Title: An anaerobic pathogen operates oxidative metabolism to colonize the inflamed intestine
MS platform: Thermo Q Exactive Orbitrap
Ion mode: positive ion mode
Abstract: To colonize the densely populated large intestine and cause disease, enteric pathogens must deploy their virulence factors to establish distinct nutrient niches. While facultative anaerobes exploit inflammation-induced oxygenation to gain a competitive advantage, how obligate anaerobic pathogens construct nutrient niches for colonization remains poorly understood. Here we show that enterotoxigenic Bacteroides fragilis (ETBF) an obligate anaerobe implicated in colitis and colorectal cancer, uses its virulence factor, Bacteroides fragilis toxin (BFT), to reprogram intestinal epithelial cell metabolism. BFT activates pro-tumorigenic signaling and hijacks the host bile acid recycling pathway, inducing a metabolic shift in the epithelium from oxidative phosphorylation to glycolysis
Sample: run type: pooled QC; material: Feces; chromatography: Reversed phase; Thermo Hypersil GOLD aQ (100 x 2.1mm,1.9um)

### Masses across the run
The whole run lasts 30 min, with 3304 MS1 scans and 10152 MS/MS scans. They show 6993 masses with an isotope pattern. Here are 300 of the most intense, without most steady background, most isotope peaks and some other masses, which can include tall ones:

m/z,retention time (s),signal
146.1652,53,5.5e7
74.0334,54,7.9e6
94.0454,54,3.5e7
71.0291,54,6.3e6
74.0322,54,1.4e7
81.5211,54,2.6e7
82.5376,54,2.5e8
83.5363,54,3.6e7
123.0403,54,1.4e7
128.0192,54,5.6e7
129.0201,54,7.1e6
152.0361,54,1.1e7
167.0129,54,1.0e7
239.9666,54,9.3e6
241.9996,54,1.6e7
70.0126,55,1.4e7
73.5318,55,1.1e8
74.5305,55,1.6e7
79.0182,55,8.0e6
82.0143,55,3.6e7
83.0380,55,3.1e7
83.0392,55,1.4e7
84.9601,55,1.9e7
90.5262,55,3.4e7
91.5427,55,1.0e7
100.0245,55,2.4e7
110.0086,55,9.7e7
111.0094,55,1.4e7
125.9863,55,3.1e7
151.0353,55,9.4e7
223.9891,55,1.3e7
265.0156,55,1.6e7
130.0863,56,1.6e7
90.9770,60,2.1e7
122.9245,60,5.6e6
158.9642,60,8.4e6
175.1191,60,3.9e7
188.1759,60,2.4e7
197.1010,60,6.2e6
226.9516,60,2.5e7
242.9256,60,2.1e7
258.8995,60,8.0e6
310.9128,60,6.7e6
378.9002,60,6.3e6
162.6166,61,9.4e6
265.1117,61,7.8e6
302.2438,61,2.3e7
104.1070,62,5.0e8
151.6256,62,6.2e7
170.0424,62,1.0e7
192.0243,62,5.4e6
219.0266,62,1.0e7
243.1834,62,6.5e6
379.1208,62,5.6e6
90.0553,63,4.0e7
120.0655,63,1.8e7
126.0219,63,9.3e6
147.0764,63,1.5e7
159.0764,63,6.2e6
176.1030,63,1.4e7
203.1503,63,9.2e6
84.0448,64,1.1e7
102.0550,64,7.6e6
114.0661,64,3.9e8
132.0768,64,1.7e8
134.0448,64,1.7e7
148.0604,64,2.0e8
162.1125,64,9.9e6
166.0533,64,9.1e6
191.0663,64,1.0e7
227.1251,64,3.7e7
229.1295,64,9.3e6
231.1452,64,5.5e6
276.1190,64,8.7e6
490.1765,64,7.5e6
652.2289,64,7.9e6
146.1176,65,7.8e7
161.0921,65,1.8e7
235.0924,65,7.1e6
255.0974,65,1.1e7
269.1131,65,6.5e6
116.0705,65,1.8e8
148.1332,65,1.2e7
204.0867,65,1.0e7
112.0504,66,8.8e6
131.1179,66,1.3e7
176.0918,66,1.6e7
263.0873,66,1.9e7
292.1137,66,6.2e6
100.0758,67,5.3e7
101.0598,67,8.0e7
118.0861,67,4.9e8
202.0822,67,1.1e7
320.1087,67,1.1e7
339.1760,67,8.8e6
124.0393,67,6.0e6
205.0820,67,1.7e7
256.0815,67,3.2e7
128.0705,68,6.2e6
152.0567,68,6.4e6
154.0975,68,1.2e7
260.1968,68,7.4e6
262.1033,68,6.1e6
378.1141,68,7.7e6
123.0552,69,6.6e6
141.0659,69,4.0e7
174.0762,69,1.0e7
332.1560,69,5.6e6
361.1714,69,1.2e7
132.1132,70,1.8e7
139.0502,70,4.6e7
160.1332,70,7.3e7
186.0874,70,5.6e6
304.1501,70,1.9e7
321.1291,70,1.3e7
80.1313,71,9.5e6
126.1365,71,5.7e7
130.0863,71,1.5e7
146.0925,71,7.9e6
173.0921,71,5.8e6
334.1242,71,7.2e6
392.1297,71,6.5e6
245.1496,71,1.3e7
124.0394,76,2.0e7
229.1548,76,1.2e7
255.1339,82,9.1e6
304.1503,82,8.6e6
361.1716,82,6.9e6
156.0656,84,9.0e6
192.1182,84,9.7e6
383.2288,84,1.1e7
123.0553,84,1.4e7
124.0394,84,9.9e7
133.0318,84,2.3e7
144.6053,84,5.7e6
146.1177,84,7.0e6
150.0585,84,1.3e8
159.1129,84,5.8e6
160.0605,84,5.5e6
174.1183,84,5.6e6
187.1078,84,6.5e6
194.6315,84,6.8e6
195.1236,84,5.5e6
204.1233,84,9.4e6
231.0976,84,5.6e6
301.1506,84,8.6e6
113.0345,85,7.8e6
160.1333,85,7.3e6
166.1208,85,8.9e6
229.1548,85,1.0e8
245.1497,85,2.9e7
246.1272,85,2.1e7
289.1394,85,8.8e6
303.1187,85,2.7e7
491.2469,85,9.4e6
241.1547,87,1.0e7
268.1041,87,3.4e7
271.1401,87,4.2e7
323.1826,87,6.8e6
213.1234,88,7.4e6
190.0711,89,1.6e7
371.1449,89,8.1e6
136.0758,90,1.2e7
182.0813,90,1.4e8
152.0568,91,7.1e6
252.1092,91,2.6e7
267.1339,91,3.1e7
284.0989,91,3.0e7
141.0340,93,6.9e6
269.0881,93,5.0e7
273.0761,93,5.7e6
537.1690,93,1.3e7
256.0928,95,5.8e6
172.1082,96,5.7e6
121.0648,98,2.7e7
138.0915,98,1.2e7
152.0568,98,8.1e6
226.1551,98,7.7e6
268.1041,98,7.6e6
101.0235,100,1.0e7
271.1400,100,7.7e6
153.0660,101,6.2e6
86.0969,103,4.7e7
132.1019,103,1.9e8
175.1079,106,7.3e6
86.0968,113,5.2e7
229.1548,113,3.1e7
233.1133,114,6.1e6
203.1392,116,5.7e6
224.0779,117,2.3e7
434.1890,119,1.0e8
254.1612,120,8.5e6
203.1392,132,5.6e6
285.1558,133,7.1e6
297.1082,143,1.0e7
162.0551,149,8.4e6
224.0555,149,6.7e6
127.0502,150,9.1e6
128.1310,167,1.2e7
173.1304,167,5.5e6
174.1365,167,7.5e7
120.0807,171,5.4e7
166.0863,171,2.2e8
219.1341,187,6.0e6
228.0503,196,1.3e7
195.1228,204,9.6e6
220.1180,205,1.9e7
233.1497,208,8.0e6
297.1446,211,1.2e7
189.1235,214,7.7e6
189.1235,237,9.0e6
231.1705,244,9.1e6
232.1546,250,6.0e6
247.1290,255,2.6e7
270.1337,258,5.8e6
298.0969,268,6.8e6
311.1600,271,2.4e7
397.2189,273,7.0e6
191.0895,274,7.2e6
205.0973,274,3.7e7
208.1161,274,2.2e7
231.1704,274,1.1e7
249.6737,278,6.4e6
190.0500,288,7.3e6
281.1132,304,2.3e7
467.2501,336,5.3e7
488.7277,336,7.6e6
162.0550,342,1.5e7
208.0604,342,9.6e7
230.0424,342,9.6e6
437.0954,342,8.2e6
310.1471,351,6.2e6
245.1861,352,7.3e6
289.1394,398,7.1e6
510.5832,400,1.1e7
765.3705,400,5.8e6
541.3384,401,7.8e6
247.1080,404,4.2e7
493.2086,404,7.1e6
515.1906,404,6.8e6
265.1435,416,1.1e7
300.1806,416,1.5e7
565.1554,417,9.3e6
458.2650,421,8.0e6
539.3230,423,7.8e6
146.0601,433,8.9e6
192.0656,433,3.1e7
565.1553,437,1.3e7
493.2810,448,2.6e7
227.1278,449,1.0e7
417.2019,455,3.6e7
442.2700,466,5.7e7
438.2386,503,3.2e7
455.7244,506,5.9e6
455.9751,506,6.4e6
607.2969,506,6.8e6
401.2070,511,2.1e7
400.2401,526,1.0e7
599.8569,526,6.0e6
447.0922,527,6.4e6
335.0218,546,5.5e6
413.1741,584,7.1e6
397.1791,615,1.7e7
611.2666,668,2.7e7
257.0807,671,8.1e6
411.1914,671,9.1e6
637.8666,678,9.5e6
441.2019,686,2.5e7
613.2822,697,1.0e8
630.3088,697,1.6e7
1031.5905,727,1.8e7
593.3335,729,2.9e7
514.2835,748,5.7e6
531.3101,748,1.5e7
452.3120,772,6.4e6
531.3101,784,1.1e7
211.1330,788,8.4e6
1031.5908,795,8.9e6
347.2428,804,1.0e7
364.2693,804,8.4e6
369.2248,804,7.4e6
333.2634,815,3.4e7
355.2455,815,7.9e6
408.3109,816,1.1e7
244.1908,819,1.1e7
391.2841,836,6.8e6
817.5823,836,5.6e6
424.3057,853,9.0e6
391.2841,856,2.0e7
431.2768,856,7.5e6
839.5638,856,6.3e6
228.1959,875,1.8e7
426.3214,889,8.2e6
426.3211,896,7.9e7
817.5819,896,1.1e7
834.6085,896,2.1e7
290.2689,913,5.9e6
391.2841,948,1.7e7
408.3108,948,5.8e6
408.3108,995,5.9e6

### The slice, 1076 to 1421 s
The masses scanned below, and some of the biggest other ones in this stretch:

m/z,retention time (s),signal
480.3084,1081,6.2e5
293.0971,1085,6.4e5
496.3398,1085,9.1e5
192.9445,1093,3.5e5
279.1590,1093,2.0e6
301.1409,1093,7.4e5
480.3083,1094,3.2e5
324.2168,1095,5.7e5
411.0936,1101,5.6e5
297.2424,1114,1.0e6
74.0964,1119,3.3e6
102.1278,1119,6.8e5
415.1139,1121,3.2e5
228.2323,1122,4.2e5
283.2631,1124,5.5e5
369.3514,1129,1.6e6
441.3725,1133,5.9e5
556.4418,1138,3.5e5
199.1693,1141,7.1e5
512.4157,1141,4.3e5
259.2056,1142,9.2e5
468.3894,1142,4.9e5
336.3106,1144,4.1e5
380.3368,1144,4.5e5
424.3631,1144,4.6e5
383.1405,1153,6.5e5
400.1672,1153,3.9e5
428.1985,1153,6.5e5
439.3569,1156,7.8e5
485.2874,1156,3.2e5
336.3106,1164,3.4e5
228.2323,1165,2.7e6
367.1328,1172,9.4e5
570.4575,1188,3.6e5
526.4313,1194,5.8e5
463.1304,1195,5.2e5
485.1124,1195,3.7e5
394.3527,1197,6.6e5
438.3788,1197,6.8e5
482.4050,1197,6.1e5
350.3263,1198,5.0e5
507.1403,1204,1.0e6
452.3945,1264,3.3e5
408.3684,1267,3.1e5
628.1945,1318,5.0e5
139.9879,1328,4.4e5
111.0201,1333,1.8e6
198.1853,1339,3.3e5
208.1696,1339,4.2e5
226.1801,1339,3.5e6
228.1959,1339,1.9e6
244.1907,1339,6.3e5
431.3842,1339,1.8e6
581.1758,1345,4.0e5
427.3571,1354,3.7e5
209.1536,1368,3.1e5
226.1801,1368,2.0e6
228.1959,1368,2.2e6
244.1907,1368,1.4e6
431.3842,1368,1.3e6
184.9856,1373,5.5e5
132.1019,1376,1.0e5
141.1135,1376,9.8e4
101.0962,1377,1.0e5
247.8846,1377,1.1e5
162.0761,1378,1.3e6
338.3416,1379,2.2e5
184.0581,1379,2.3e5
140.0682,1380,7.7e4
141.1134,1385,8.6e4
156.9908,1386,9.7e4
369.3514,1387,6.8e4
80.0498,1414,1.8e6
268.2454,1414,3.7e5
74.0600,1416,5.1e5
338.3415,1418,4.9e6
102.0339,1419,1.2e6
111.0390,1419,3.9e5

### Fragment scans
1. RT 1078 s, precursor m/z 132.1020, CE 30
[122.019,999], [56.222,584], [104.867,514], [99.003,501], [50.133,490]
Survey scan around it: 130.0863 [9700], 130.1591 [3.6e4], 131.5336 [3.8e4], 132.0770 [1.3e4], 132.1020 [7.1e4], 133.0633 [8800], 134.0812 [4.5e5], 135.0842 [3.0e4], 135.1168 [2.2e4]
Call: Composition C6H14NO2+; not identified further. Some main peaks are unassigned, so the spectrum may be mixed.

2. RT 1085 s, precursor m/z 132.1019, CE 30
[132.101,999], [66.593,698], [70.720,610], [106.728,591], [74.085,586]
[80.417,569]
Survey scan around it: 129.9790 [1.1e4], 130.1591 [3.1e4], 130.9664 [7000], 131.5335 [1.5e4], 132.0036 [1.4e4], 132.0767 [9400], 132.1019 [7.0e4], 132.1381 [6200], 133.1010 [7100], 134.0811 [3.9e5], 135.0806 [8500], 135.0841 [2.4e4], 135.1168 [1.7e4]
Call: Composition C6H14NO2+; not identified further. This scan alone may not settle the call. Some main peaks are unassigned, so the spectrum may be mixed.

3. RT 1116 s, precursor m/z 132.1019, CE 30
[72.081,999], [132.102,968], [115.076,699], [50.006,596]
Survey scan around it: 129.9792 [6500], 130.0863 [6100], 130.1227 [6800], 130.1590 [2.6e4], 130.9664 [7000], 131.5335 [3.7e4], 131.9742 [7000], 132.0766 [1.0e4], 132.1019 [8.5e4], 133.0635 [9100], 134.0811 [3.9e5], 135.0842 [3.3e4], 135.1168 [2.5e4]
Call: Ion C6H14NO2+, likely [M+H]+ of C6H13NO2; structure open.
Ranked candidates: 0.08 beta-Homovaline, CC(C)C(N)CC(=O)O as [M+H]+ | 0.05 [(1R)-1-(methylamino)propyl] acetate, CCC(NC)OC(C)=O as [M+H]+ | 0.03 methyl 2-methylidenebutanoate, C=C(CC)C(=O)OC as [M+NH4]+ | 0.84 not listed
Assigned peaks: m/z 132.102 C6H14NO2+ precursor | m/z 115.076 C6H11O2+ | m/z 72.081 C4H10N+

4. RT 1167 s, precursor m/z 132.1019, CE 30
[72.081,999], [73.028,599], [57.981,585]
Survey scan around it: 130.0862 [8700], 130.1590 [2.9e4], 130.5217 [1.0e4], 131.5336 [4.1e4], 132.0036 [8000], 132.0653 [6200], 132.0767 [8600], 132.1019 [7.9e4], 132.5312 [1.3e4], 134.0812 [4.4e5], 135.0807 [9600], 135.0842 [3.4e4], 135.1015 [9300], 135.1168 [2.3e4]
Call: Ion C6H14NO2+, likely [M+H]+ of C6H13NO2; structure open. Class: Carboxylic acids and derivatives.
Assigned peaks: m/z 73.028 C3H5O2+ | m/z 72.081 C4H10N+

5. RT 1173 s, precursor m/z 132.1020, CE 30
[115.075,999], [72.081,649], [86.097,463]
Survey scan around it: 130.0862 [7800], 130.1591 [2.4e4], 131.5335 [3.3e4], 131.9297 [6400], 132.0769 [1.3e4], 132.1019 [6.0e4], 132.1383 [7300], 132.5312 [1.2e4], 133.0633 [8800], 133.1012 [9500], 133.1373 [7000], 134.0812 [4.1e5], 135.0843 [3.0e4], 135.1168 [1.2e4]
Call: Ion C6H14NO2+, likely [M+H]+ of C6H13NO2; structure open. The spectrum may be mixed.
Ranked candidates for C6H13NO2 [M+H]+: 0.14 (1-amino-2-methylpropyl) acetate, CC(=O)OC(N)C(C)C | 0.06 5-amino-3-hydroxy-4-methylpentan-2-one, CC(=O)C(O)C(C)CN | 0.05 2-aminobutyl acetate, CCC(N)COC(C)=O | 0.75 not listed
Assigned peaks: m/z 115.075 C6H11O2+ | m/z 86.097 C5H12N+ | m/z 72.081 C4H10N+

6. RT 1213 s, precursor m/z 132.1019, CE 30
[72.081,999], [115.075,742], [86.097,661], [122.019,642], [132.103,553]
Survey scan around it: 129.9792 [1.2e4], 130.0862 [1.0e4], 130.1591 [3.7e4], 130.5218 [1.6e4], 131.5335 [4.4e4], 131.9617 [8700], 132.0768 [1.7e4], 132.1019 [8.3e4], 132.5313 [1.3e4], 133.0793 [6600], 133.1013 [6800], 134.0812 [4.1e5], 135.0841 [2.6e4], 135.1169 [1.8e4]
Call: Ion C6H14NO2+, likely [M+H]+ of C6H13NO2; structure open. The spectrum may be mixed.
Ranked candidates for C6H13NO2 [M+H]+: 0.21 (propan-2-ylamino)methyl acetate, CC(=O)OCNC(C)C | 0.06 2-(methylamino)propan-2-yl acetate, CNC(C)(C)OC(C)=O | 0.04 [(2R)-3-amino-2-methylpropyl] acetate, CC(=O)OCC(C)CN | 0.69 not listed
Assigned peaks: m/z 132.103 C6H14NO2+ precursor | m/z 115.075 C6H11O2+ | m/z 86.097 C5H12N+ | m/z 72.081 C4H10N+

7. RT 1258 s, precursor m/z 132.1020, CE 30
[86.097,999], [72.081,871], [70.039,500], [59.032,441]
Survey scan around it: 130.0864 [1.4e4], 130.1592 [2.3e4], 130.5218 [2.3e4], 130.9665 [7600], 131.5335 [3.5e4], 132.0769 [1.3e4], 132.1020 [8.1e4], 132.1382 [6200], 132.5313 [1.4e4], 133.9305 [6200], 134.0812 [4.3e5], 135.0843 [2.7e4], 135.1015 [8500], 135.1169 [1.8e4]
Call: Ion C6H14NO2+, likely [M+H]+ of C6H13NO2; structure open. Class: Carboxylic acids and derivatives.
Ranked candidates for C6H13NO2 [M+H]+: 0.19 Isoleucine, CCC(C)C(N)C(=O)O | 0.05 Norleucine, CCCCC(N)C(=O)O | 0.04 3-Aminocaproic acid, CCCC(N)CC(=O)O | 0.72 not listed
Assigned peaks: m/z 86.097 C5H12N+ | m/z 72.081 C4H10N+

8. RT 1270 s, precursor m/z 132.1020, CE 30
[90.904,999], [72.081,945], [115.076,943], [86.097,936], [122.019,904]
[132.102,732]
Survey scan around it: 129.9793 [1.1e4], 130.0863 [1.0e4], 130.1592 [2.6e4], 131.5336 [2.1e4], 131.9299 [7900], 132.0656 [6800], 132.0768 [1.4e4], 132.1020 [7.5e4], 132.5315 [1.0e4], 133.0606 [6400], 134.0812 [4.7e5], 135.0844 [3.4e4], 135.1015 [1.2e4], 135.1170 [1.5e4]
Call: Ion C6H14NO2+, likely [M+H]+ of C6H13NO2; structure open.
Ranked candidates for C6H13NO2 [M+H]+: 0.07 3-Aminocaproic acid, CCCC(N)CC(=O)O | 0.07 1-hydroxy-3-(methylamino)pentan-2-one, CCC(NC)C(=O)CO | 0.05 5-amino-3-hydroxy-4-methylpentan-2-one, CC(=O)C(O)C(C)CN | 0.04 Norleucine, CCCCC(N)C(=O)O | 0.77 not listed
Assigned peaks: m/z 132.102 C6H14NO2+ precursor | m/z 115.076 C6H11O2+ | m/z 86.097 C5H12N+ | m/z 72.081 C4H10N+

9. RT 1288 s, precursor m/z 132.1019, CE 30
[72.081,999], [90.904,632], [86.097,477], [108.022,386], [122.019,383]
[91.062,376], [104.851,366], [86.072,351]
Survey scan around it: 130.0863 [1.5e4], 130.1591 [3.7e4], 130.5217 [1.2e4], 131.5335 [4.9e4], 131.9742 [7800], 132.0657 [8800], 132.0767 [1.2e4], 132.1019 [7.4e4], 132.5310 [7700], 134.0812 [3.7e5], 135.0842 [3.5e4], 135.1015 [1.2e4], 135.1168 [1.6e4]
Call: Composition C6H14NO2+; not identified further.
Ranked candidates for C6H13NO2 [M+H]+: 0.06 3-Aminocaproic acid, CCCC(N)CC(=O)O | 0.04 3-(ethylamino)-1-hydroxybutan-2-one, CCNC(C)C(=O)CO | 0.90 not listed
Assigned peaks: m/z 86.097 C5H12N+ | m/z 72.081 C4H10N+

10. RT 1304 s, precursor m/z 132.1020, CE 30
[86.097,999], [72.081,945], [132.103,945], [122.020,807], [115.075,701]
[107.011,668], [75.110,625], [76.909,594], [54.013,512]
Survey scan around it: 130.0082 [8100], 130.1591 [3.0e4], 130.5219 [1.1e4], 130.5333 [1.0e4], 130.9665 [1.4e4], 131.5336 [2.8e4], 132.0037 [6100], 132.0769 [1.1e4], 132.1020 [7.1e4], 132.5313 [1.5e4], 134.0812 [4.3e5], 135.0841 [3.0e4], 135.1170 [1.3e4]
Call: Composition C6H14NO2+; not identified further.

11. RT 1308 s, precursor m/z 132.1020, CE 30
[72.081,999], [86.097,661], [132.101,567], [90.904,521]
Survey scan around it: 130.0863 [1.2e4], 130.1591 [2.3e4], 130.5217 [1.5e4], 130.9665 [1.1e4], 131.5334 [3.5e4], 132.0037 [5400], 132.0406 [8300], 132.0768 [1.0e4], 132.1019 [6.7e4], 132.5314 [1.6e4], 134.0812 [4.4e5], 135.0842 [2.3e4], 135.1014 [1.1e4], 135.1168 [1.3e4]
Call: Composition C6H14NO2+; not identified further. Class: Carboxylic acids and derivatives.
Assigned peaks: m/z 132.101 C6H14NO2+ precursor | m/z 86.097 C5H12N+ | m/z 72.081 C4H10N+

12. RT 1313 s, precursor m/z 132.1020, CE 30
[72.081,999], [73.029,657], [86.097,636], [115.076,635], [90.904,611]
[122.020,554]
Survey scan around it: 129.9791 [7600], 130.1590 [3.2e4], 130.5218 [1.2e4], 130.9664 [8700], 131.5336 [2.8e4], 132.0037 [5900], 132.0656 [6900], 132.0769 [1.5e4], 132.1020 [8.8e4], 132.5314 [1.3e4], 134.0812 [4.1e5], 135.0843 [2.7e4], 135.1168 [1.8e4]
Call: Composition C6H14NO2+; not identified further.
Assigned peaks: m/z 115.076 C6H11O2+ | m/z 86.097 C5H12N+ | m/z 73.029 C3H5O2+ | m/z 72.081 C4H10N+

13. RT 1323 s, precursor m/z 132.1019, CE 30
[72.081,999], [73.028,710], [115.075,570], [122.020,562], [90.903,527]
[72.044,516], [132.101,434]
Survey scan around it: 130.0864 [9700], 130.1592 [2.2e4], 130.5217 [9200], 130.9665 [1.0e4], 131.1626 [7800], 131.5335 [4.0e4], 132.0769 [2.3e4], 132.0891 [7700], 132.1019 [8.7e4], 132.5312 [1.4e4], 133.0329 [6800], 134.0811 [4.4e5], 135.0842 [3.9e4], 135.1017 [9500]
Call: Composition C6H14NO2+; not identified further.
Assigned peaks: m/z 132.101 C6H14NO2+ precursor | m/z 115.075 C6H11O2+ | m/z 73.028 C3H5O2+ | m/z 72.081 C4H10N+ | m/z 72.044 C3H6NO+

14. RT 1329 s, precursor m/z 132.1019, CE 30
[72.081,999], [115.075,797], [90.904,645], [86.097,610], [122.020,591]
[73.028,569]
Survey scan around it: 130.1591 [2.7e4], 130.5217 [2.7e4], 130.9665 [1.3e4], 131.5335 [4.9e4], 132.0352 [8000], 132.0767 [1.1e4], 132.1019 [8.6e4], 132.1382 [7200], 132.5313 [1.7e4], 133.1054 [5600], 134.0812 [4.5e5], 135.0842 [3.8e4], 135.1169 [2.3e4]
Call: Composition C6H14NO2+; not identified further.
Ranked candidates for C6H13NO2 [M+H]+: 0.05 5-amino-3-hydroxy-4-methylpentan-2-one, CC(=O)C(O)C(C)CN | 0.05 ethyl-4-aminobutyrate, CCOC(=O)CCCN | 0.04 4-aminobutyl acetate, CC(=O)OCCCCN (in silico) | 0.86 not listed
Assigned peaks: m/z 115.075 C6H11O2+ | m/z 86.097 C5H12N+ | m/z 73.028 C3H5O2+ | m/z 72.081 C4H10N+

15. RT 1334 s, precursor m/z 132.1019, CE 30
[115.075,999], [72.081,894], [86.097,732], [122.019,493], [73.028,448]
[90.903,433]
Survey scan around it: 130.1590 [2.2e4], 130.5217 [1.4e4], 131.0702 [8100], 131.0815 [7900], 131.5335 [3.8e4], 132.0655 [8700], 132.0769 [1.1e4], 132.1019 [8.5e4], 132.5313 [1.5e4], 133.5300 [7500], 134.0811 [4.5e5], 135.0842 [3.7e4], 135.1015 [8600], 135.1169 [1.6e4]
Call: Ion C6H14NO2+, likely [M+H]+ of C6H13NO2; structure open.
Ranked candidates for C6H13NO2 [M+H]+: 0.12 3-Aminocaproic acid, CCCC(N)CC(=O)O | 0.05 6-amino-1-hydroxyhexan-3-one, NCCCC(=O)CCO | 0.05 ethyl-4-aminobutyrate, CCOC(=O)CCCN | 0.78 not listed
Assigned peaks: m/z 115.075 C6H11O2+ | m/z 86.097 C5H12N+ | m/z 73.028 C3H5O2+ | m/z 72.081 C4H10N+

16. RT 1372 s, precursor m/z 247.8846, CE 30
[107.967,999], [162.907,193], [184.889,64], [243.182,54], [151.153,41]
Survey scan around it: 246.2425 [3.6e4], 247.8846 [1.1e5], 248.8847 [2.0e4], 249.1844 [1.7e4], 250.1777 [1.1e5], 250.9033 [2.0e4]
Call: Likely inorganic or metal-containing ion. This scan alone may not settle the call.

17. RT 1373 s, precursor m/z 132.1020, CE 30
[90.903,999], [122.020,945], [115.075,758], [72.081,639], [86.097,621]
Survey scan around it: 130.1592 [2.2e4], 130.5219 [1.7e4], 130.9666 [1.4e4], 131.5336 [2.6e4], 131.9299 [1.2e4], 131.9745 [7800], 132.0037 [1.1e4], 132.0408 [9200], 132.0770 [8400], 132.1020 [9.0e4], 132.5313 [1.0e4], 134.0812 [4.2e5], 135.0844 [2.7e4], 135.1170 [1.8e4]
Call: Ion C6H14NO2+, likely [M+H]+ of C6H13NO2; structure open.
Ranked candidates for C6H13NO2 [M+H]+: 0.10 3-Aminocaproic acid, CCCC(N)CC(=O)O | 0.09 N-(1-methoxybutyl)formamide, CCCC(NC=O)OC | 0.06 [(2S)-2-amino-3-methylbutyl] formate, CC(C)C(N)COC=O | 0.75 not listed
Assigned peaks: m/z 115.075 C6H11O2+ | m/z 86.097 C5H12N+ | m/z 72.081 C4H10N+

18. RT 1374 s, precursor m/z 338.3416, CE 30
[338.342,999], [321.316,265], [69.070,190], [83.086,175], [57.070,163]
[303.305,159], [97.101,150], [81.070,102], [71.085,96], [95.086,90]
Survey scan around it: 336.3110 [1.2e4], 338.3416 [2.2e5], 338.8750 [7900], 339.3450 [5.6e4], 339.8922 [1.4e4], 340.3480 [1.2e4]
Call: A weak lead: FA 22:1 amide, C22H43NO, [M+H]+.
Assigned peaks: m/z 338.342 C22H44NO+ precursor | m/z 321.316 C22H41O+ | m/z 303.305 C22H39+ | m/z 97.101 C7H13+ | m/z 95.086 C7H11+ | m/z 83.086 C6H11+ | m/z 81.070 C6H9+ | m/z 71.085 C5H11+ | m/z 69.070 C5H9+ | m/z 57.070 C4H9+

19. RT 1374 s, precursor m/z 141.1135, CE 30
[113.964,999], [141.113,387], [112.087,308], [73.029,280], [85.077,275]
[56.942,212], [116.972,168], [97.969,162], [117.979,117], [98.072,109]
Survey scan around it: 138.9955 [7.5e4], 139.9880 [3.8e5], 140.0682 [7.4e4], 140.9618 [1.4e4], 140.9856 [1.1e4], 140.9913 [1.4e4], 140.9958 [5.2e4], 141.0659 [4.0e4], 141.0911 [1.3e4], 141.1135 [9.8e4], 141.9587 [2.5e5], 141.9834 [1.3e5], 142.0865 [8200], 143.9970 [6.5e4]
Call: Composition C6H13N4+; not identified further. Some main peaks are unassigned, so the spectrum may be mixed. The spectrum may be mixed.

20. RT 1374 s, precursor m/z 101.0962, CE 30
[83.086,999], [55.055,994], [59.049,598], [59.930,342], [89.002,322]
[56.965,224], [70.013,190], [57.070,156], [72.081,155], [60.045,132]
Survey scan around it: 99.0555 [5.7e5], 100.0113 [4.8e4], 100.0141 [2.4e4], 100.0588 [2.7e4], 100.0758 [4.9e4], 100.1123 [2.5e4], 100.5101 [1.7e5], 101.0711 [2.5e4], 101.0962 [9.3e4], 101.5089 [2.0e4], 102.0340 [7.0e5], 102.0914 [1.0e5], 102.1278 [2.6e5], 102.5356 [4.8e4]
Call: Ion C6H13O+, likely [M+H]+ of C6H12O; structure open. The spectrum may be mixed.
Ranked candidates for C6H12O [M+H]+: 0.34 Methyl isobutyl ketone, CC(=O)CC(C)C | 0.03 3-Hexen-1-ol, CCC=CCCO | 0.03 Ethyl isopropyl ketone, CCC(=O)C(C)C | 0.60 not listed
Assigned peaks: m/z 83.086 C6H11+ | m/z 59.049 C3H7O+ | m/z 57.070 C4H9+ | m/z 55.055 C4H7+

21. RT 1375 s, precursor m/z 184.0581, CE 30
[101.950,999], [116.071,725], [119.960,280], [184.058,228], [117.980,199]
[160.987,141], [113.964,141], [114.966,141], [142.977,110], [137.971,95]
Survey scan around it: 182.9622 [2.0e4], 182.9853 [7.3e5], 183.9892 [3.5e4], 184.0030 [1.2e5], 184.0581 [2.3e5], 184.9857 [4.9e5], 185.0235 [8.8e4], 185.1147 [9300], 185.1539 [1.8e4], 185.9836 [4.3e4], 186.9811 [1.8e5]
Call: Likely inorganic or metal-containing ion.

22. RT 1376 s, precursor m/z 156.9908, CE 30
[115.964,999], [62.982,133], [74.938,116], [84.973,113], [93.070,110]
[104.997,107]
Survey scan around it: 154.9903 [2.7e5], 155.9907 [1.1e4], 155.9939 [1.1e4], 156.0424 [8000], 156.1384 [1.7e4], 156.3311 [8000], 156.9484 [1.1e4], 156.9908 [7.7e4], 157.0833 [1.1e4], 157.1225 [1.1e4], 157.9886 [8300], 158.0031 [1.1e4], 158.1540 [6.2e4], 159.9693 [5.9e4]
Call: Likely inorganic or metal-containing ion.

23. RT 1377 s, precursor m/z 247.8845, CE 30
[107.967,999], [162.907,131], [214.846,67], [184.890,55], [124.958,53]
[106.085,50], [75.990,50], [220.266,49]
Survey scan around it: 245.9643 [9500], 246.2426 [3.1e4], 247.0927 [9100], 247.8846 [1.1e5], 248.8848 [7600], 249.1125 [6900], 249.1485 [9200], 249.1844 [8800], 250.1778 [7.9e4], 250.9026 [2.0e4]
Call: Likely inorganic or metal-containing ion. This scan alone may not settle the call.

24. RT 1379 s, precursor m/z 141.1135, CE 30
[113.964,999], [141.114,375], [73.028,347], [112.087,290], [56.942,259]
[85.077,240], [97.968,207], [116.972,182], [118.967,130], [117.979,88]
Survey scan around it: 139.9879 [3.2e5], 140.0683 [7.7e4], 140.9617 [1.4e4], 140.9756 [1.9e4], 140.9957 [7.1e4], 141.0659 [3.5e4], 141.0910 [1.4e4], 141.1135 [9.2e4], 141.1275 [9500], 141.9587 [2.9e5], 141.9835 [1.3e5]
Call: Composition C6H13N4+; not identified further. Some main peaks are unassigned, so the spectrum may be mixed. The spectrum may be mixed.

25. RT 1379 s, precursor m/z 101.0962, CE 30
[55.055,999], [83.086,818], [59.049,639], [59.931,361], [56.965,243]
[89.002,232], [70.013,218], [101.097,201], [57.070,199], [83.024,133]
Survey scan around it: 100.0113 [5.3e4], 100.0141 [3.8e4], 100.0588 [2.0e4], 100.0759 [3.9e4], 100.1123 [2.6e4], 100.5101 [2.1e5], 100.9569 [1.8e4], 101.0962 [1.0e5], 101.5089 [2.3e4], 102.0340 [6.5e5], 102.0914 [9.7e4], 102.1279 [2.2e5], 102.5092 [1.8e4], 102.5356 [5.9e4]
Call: Ion C6H13O+, likely [M+H]+ of C6H12O; structure open. The spectrum may be mixed.
Ranked candidates for C6H12O [M+H]+: 0.34 Methyl isobutyl ketone, CC(=O)CC(C)C | 0.03 3-Hexen-1-ol, CCC=CCCO | 0.03 Ethyl isopropyl ketone, CCC(=O)C(C)C | 0.60 not listed
Assigned peaks: m/z 101.097 C6H13O+ precursor | m/z 83.086 C6H11+ | m/z 59.049 C3H7O+ | m/z 57.070 C4H9+ | m/z 55.055 C4H7+

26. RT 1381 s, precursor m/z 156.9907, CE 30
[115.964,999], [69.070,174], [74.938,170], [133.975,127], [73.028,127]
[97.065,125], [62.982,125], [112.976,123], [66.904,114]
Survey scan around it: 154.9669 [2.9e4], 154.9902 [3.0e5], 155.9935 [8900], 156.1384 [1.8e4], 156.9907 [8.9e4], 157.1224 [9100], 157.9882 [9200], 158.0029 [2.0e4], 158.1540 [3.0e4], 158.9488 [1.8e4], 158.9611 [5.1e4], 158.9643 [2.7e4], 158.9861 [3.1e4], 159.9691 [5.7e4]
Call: Likely inorganic or metal-containing ion.

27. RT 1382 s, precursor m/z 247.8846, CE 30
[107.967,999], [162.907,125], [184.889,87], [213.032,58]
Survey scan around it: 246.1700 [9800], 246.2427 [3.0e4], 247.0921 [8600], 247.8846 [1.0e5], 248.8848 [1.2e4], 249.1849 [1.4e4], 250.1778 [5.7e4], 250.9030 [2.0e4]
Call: Likely inorganic or metal-containing ion. This scan alone may not settle the call.

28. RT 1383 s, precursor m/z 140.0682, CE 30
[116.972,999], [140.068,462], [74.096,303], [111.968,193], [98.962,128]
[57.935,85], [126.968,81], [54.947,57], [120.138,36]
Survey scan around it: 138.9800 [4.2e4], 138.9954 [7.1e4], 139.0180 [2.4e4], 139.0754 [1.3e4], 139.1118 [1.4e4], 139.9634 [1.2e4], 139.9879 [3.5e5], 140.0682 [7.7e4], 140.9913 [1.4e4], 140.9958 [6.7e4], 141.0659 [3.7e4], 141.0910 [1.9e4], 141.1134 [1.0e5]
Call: Best ion formula, uncertain: C5H11NNaO2+. This ion alone may not settle the call. Some main peaks are unassigned, so the spectrum may be mixed. The spectrum may be mixed.

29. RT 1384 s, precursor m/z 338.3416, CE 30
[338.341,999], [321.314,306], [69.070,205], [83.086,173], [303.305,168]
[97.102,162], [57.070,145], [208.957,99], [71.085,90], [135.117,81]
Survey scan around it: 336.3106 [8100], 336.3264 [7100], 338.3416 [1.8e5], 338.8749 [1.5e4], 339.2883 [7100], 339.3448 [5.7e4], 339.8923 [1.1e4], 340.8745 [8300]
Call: A weak lead: FA 22:1 amide, C22H43NO, [M+H]+.
Assigned peaks: m/z 338.341 C22H44NO+ precursor | m/z 303.305 C22H39+ | m/z 135.117 C10H15+ | m/z 97.102 C7H13+ | m/z 83.086 C6H11+ | m/z 71.085 C5H11+ | m/z 69.070 C5H9+ | m/z 57.070 C4H9+

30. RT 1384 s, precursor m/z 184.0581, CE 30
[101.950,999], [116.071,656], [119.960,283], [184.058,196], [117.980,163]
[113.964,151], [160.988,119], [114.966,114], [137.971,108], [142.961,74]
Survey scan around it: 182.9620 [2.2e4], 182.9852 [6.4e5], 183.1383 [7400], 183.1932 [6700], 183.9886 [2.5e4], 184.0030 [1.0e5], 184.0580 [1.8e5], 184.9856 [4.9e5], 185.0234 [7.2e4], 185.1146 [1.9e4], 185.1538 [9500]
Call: Likely inorganic or metal-containing ion.

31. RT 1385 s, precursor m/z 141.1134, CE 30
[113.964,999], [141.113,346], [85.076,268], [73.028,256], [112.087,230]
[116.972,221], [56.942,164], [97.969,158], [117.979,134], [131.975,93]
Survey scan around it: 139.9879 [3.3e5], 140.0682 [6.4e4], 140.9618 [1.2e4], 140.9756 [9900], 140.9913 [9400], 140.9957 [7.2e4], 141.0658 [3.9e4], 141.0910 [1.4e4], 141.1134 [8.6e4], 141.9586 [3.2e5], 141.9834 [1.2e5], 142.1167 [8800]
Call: Composition C6H13N4+; not identified further. Some main peaks are unassigned, so the spectrum may be mixed. The spectrum may be mixed.

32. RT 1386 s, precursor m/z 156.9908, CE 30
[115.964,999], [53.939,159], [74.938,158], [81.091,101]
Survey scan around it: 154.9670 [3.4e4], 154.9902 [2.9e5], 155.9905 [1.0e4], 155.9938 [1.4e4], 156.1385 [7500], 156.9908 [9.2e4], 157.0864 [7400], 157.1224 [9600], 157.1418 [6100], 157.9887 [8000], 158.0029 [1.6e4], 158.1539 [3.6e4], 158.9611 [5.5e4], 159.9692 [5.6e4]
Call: Likely inorganic or metal-containing ion.

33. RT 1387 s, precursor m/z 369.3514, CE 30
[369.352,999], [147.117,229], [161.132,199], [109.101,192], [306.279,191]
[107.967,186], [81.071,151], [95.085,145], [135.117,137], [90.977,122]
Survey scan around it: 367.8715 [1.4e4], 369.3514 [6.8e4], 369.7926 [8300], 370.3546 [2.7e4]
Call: Best ion formula, uncertain: C27H45+.
Ranked candidates: 0.07 5-beta-cholestan-3-beta,6-beta-diol, CC(C)CCCC(C)C1CCC2C3CC(O)C4CC(O)CCC4(C)C3CCC12C as [M+H-2H2O]+ | 0.05 Cholesterol, CC(C)CCCC(C)C1CCC2C3CC=C4CC(O)CCC4(C)C3CCC12C as [M+H-H2O]+ | 0.05 5beta-cholestane-3alpha,7alpha-diol, CC(C)CCCC(C)C1CCC2C3C(O)CC4CC(O)CCC4(C)C3CCC12C as [M+H-2H2O]+ | 0.04 CCCCCCC(C)C1CCC2C3CC=C4CC(O)CCC4(C)C3CCC12C as [M+H-H2O]+ | 0.79 not listed
Assigned peaks: m/z 369.352 C27H45+ precursor | m/z 161.132 C12H17+ | m/z 147.117 C11H15+ | m/z 135.117 C10H15+ | m/z 109.101 C8H13+ | m/z 95.085 C7H11+ | m/z 81.071 C6H9+

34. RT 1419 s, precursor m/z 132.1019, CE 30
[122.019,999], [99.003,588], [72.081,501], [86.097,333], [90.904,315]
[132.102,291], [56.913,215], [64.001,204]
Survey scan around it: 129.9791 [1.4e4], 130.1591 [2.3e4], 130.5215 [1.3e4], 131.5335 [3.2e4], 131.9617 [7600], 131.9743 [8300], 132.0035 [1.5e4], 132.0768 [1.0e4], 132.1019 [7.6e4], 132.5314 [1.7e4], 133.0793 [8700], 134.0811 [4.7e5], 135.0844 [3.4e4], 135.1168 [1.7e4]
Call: Ion C6H14NO2+, likely [M+H]+ of C6H13NO2; structure open. Some main peaks are unassigned, so the spectrum may be mixed. The spectrum may be mixed.

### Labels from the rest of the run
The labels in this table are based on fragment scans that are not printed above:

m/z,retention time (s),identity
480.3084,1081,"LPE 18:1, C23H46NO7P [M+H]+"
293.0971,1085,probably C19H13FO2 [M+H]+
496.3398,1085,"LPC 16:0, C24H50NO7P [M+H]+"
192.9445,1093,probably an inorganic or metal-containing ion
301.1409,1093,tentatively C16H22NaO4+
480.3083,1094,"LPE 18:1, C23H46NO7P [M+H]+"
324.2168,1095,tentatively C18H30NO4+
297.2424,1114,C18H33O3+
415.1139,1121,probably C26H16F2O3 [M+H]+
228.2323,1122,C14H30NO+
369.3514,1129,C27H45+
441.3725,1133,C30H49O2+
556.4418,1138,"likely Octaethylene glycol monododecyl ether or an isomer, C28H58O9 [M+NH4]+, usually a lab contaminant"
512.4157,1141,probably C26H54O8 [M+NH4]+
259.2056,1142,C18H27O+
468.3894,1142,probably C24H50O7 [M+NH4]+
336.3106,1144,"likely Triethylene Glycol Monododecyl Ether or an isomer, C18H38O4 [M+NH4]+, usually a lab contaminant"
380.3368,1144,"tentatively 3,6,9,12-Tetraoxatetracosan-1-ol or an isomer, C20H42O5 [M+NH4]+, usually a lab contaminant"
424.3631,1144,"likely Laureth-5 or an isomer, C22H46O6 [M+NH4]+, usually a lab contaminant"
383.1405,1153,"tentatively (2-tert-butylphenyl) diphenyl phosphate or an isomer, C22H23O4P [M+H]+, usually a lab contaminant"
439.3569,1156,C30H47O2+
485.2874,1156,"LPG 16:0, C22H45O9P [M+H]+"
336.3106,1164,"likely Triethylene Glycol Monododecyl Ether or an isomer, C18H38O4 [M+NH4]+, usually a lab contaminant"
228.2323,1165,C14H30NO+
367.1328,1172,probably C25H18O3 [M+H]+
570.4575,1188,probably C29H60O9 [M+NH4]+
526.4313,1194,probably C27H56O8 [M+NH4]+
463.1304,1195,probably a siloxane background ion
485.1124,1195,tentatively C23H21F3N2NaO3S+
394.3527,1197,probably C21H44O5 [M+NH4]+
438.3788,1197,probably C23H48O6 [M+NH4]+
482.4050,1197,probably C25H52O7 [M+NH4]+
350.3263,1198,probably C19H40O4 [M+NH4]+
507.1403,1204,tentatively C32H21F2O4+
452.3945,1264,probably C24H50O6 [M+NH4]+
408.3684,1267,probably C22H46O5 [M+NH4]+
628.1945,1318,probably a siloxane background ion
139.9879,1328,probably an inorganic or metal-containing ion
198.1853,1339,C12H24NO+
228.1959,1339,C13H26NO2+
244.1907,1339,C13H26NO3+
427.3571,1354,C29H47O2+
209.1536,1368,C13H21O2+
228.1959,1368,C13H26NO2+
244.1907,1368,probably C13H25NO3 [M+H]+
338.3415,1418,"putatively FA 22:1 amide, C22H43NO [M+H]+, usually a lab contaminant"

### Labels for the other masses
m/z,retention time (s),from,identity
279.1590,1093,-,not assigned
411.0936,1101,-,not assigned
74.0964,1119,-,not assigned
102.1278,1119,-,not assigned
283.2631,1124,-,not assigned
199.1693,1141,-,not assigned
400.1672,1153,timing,"probably [M+NH4]+ of the molecule that gives 383.1405 (tentatively (2-tert-butylphenyl) diphenyl phosphate or an isomer), usually a lab contaminant"
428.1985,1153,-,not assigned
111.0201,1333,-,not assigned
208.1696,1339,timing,probably [M+H-2H2O]+ of the molecule that gives 244.1907 (C13H25NO3)
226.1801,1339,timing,probably [M+H-H2O]+ of the molecule that gives 244.1907 (C13H25NO3)
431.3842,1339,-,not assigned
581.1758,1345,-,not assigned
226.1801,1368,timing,probably [M+H-H2O]+ of the molecule that gives 244.1907 (C13H25NO3)
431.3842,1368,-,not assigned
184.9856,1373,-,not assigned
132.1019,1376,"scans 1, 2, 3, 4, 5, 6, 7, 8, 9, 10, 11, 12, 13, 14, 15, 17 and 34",probably C6H13NO2 [M+H]+
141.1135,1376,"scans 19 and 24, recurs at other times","probably C6H13N4+ (the spectrum may be mixed) (perhaps background, or a peak's tail)"
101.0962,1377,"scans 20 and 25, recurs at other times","probably C6H12O [M+H]+ (the spectrum may be mixed) (perhaps background, or a peak's tail)"
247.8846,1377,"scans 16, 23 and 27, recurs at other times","probably an inorganic or metal-containing ion (perhaps background, or a peak's tail)"
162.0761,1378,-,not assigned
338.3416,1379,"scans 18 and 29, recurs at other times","tentatively FA 22:1 amide, C22H43NO [M+H]+, usually a lab contaminant (perhaps background, or a peak's tail)"
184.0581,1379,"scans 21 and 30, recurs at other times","probably an inorganic or metal-containing ion (perhaps background, or a peak's tail)"
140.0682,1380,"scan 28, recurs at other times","tentatively C5H11NNaO2+ (the spectrum may be mixed) (perhaps background, or a peak's tail)"
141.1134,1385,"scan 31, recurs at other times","probably C6H13N4+ (the spectrum may be mixed) (perhaps background, or a peak's tail)"
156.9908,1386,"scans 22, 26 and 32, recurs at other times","probably an inorganic or metal-containing ion (perhaps background, or a peak's tail)"
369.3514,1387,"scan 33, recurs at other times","tentatively C27H45+ (perhaps background, or a peak's tail)"
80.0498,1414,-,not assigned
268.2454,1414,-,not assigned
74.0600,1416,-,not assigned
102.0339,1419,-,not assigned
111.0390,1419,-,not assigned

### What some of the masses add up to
- At 1153 s, 2 masses probably come from one molecule, tentatively (2-tert-butylphenyl) diphenyl phosphate or an isomer (C22H23O4P), usually a lab contaminant: 383.1405 [M+H]+ and 400.1672 [M+NH4]+.
- At 1339 s, 3 masses probably come from one molecule, C13H25NO3: 244.1907 [M+H]+, 226.1801 [M+H-H2O]+ and 208.1696 [M+H-2H2O]+.
- At 1368 s, 2 masses probably come from one molecule, C13H25NO3: 244.1907 [M+H]+ and 226.1801 [M+H-H2O]+.